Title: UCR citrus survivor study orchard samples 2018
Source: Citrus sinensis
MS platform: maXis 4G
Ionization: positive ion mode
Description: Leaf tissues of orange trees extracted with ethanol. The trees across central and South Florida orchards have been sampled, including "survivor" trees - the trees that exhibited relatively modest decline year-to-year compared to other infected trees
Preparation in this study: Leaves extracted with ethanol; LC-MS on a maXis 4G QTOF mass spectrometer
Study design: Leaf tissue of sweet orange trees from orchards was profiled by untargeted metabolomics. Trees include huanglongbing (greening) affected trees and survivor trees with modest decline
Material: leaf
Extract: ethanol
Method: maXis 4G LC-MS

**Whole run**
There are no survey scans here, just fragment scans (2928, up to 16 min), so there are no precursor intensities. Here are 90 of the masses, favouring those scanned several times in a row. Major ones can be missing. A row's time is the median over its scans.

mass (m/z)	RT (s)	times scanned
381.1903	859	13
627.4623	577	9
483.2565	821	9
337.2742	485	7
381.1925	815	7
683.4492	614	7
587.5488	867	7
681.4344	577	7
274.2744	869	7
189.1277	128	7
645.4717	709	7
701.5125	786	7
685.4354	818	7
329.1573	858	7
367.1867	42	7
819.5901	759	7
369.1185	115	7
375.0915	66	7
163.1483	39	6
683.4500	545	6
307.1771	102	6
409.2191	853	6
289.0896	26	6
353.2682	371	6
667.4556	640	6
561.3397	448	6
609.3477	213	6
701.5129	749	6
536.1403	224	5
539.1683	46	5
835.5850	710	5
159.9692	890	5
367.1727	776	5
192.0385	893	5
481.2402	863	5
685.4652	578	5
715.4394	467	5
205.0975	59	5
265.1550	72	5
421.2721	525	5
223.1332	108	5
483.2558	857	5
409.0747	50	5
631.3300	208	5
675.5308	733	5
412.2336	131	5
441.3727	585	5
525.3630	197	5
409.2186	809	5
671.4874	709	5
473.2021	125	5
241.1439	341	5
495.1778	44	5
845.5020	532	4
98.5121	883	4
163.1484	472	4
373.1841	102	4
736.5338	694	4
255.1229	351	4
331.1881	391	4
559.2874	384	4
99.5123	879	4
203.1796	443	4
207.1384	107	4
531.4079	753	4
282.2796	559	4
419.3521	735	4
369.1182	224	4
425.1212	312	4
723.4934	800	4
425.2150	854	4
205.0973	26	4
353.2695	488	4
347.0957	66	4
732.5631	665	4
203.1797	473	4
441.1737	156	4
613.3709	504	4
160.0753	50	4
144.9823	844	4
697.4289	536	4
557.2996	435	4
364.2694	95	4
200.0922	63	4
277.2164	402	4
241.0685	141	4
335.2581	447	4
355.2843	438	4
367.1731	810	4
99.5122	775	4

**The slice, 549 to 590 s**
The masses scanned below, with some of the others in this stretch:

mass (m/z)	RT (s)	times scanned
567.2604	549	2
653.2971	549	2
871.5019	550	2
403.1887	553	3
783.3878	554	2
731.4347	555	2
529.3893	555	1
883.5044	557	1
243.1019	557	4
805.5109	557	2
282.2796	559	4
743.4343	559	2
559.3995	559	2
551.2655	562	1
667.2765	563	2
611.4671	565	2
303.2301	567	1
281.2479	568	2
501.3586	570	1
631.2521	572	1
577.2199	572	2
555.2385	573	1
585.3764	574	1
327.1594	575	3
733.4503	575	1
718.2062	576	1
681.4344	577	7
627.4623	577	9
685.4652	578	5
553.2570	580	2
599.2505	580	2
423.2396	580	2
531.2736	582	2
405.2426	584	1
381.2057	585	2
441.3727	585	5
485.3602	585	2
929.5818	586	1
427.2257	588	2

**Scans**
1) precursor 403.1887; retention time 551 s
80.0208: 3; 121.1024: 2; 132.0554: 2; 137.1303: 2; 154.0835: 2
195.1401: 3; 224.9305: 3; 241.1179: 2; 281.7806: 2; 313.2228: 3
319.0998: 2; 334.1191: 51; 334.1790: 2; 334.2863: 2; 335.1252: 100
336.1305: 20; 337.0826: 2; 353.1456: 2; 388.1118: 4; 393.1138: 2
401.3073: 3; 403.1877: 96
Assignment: Mass differences fit C5H8 to 335.1252. Likely formula C24H28O4 ([M+Na]+, ion C24H28NaO4+). A better scan would help confirm this.

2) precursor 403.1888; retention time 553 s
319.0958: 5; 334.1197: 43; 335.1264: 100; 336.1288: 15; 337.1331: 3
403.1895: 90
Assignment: Mass differences fit C5H8 to 335.1264. Likely formula C24H28O4 ([M+Na]+, ion C24H28NaO4+). A better scan would help confirm this.

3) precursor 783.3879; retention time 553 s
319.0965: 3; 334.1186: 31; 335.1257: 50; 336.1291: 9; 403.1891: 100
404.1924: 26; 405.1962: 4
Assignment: Elutes with scan 1, and the two masses fit one molecule, C24H28O4, as [M+Na]+ there and [2M+Na]+ here. The ion is then C48H56NaO8+.

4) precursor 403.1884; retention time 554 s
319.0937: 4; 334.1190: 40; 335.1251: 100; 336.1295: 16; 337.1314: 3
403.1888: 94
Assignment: Likely formula C24H28O4 ([M+Na]+, ion C24H28NaO4+).
Structure candidates for C24H28O4 [M+Na]+, most likely first:
  Ponfolin, C=CC(C)(C)Oc1c2c(c(C(C)(C)C=C)c3oc(=O)ccc13)OC(C)(C)C=C2, p=0.26
  Clausarin, C=CC(C)(C)c1cc2c(O)c3c(c(C(C)(C)C=C)c2oc1=O)OC(C)(C)C=C3, p=0.04
  other, p=0.70

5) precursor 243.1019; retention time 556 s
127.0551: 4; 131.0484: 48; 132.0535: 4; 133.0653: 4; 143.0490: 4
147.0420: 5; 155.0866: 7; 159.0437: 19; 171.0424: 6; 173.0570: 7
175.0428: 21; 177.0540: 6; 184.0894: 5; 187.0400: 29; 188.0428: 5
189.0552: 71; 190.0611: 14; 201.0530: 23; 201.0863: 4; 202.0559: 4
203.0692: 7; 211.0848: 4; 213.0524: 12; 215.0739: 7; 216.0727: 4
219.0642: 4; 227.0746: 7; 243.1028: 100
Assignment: Mass differences fit C4H8 to 187.0400. Likely formula C15H14O3 ([M+H]+, ion C15H15O3+). A better scan would help confirm this.

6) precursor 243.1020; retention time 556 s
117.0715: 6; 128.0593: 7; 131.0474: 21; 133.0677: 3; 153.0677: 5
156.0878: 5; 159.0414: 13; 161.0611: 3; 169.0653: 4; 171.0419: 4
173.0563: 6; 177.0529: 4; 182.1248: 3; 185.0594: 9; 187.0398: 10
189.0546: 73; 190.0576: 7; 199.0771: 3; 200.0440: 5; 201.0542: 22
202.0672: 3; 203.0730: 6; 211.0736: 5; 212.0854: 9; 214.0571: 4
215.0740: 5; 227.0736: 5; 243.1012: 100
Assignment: Mass differences fit C3H6 to 201.0542, C4H8 to 187.0398. The ion is C15H15O3+. A better scan would help confirm this.
Structure candidates for C15H16O4 [M+H-H2O]+, most likely first:
  Auraptenol, C=C(C)C(O)Cc1c(OC)ccc2ccc(=O)oc12, p=0.19
  Micromarin F, COc1ccc2ccc(=O)oc2c1CC=C(C)CO, p=0.05
  other, p=0.76

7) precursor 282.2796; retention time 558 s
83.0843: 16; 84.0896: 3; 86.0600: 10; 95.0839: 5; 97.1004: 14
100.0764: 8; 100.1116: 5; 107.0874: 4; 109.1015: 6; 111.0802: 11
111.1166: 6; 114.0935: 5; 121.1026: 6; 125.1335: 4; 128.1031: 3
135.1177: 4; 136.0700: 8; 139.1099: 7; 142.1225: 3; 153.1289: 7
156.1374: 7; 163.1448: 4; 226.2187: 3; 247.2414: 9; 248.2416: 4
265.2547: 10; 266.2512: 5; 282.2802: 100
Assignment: Mass differences fit H2O + NH3 to 247.2414. The ion is C18H36NO+.

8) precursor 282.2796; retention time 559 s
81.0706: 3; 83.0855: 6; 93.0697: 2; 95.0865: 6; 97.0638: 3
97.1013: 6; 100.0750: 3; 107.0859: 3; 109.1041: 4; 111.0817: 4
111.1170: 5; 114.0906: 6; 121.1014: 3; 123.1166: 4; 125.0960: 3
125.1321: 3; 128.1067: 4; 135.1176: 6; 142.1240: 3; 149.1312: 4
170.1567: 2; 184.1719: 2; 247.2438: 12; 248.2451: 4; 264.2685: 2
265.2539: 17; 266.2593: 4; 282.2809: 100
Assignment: Mass differences fit NH3 to 265.2539, H2O to 264.2685. By mass alone: 128.1067 C7H14NO+, 123.1166 C9H15+, 111.1170 C8H15+, 97.1013 C7H13+, 83.0855 C6H11+. No confident formula. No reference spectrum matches.

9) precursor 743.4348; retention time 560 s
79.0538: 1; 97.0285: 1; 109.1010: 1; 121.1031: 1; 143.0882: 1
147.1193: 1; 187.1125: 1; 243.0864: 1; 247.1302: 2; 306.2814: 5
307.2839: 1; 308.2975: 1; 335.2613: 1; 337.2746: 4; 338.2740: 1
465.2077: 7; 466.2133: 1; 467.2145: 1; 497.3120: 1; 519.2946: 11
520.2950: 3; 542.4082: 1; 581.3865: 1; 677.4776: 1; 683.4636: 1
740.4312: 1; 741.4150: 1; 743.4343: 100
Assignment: By mass alone: 109.1010 C8H13+, 97.0285 C5H5O2+, 79.0538 C6H7+. No confident formula. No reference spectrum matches.

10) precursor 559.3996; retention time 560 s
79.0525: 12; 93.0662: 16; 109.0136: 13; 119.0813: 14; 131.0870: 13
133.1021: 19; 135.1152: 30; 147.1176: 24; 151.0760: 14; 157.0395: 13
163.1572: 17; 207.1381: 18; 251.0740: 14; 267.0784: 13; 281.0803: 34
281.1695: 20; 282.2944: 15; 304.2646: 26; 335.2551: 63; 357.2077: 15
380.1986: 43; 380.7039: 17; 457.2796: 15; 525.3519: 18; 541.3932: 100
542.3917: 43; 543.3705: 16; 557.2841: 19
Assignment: By mass alone: 151.0760 C9H11O2+, 119.0813 C4H11N2O2+. No confident formula. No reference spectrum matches.

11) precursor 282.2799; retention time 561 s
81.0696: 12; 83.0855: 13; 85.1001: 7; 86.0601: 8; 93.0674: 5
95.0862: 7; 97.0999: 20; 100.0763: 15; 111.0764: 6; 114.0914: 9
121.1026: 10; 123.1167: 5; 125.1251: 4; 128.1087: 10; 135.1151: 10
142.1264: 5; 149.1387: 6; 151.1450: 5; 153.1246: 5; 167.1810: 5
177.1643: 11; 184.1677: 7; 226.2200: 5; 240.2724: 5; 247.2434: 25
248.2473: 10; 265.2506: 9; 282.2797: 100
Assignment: Mass differences fit H2O + NH3 to 247.2434. The ion is C18H36NO+.

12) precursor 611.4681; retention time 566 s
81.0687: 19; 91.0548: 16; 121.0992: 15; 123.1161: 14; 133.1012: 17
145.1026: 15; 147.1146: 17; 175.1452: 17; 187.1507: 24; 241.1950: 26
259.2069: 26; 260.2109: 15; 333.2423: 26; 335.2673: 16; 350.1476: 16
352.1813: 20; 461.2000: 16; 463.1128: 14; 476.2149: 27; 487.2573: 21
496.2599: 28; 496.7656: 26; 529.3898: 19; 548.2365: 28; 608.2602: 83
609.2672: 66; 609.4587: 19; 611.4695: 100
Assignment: Best ion formula, uncertain: C39H63O5+. Some main peaks are unassigned, so the spectrum may be mixed.

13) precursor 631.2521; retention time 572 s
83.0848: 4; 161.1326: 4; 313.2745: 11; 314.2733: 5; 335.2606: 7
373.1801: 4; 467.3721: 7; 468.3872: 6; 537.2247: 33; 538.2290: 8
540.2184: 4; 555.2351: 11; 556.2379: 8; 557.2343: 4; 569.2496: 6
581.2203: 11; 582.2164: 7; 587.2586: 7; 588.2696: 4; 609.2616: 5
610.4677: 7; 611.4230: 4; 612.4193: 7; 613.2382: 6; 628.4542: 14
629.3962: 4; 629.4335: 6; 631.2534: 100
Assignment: Peaks explained: 613.2382 C34H38NaO9+, 569.2496 C33H38NaO7+, 555.2351 C32H36NaO7+, 537.2247 C32H34NaO6+. Best ion formula, uncertain: C34H40NaO10+.

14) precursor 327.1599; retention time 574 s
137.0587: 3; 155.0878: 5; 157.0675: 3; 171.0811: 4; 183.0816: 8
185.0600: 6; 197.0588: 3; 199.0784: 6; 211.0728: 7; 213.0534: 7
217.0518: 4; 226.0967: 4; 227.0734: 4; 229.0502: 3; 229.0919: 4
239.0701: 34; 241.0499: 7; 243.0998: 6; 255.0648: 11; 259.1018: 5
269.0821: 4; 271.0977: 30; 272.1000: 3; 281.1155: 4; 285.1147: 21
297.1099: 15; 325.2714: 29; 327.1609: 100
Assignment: Mass differences fit C4H8 to 271.0977. Assigned product ions: 255.0648 C15H11O4+, 241.0499 C14H9O4+, 239.0701 C15H11O3+. Best ion formula, uncertain: C20H23O4+.

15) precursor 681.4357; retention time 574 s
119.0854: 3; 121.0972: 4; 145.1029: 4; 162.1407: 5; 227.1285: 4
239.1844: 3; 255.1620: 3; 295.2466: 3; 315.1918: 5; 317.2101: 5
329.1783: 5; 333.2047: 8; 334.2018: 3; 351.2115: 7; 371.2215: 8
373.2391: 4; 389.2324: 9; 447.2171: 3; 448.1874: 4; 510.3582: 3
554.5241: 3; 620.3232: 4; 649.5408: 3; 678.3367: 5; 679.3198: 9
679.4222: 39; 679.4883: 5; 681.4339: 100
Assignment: Best ion formula, uncertain: C39H62NaO8+. A better scan would help confirm this.

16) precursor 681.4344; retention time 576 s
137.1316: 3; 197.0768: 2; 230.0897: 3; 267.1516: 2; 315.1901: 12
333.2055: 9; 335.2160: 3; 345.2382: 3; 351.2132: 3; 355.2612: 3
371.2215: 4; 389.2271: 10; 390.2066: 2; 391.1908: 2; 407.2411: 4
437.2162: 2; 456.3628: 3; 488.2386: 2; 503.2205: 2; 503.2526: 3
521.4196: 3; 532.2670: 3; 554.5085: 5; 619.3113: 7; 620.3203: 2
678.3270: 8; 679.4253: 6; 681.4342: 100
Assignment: Best ion formula, uncertain: C39H62NaO8+. A better scan would help confirm this.

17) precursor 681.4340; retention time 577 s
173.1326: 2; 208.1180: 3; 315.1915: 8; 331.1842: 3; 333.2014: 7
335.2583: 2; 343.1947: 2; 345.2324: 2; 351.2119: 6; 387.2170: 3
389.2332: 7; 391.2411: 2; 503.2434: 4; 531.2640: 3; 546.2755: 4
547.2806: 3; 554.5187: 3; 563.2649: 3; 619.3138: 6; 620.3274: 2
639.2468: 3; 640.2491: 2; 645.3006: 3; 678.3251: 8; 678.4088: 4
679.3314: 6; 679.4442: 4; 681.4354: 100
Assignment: Best ion formula, uncertain: C39H62NaO8+. A better scan would help confirm this.

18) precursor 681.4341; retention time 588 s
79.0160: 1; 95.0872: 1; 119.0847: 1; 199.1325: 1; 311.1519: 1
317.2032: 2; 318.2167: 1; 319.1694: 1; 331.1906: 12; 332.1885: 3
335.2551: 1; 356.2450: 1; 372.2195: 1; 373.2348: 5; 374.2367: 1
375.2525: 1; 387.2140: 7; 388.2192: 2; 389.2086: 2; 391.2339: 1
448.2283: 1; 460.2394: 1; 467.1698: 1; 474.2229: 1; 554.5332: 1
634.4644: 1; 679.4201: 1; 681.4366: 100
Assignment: Best ion formula, uncertain: C39H62NaO8+.

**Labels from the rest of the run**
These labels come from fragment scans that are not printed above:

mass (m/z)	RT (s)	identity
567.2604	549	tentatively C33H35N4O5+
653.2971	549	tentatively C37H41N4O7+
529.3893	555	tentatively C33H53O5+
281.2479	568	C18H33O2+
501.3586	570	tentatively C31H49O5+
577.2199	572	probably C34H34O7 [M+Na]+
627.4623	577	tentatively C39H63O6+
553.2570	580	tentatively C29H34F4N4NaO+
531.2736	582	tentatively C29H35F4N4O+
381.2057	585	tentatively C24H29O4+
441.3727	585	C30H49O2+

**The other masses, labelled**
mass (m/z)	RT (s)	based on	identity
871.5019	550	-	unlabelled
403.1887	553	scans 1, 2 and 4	probably C24H28O4 [M+Na]+
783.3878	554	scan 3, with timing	probably [2M+Na]+ of the molecule that gives 403.1887 (C24H28O4)
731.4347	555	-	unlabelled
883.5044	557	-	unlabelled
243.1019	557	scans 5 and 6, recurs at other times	probably C15H14O3 [M+H]+ (perhaps background, or a peak's tail)
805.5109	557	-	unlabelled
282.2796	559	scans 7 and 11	probably C18H36NO+
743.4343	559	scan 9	unlabelled
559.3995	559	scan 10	unlabelled
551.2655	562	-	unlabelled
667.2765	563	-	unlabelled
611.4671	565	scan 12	tentatively C39H63O5+ (the spectrum may be mixed)
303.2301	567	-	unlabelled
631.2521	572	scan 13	tentatively C34H40NaO10+
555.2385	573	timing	probably [M+H]+ of the molecule that gives 577.2199 (C34H34O7)
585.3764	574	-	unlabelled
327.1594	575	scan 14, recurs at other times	tentatively C20H23O4+ (perhaps background, or a peak's tail)
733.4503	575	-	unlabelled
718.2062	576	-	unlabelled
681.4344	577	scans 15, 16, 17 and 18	tentatively C39H62NaO8+
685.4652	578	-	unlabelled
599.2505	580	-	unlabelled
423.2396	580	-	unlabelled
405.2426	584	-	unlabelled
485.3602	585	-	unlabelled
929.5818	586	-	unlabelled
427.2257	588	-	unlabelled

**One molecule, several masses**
- At 553 s, 2 masses probably come from one molecule, C24H28O4: 403.1887 [M+Na]+ and 783.3878 [2M+Na]+.
- At 572 s, 2 masses probably come from one molecule, C34H34O7: 577.2199 [M+Na]+ and 555.2385 [M+H]+.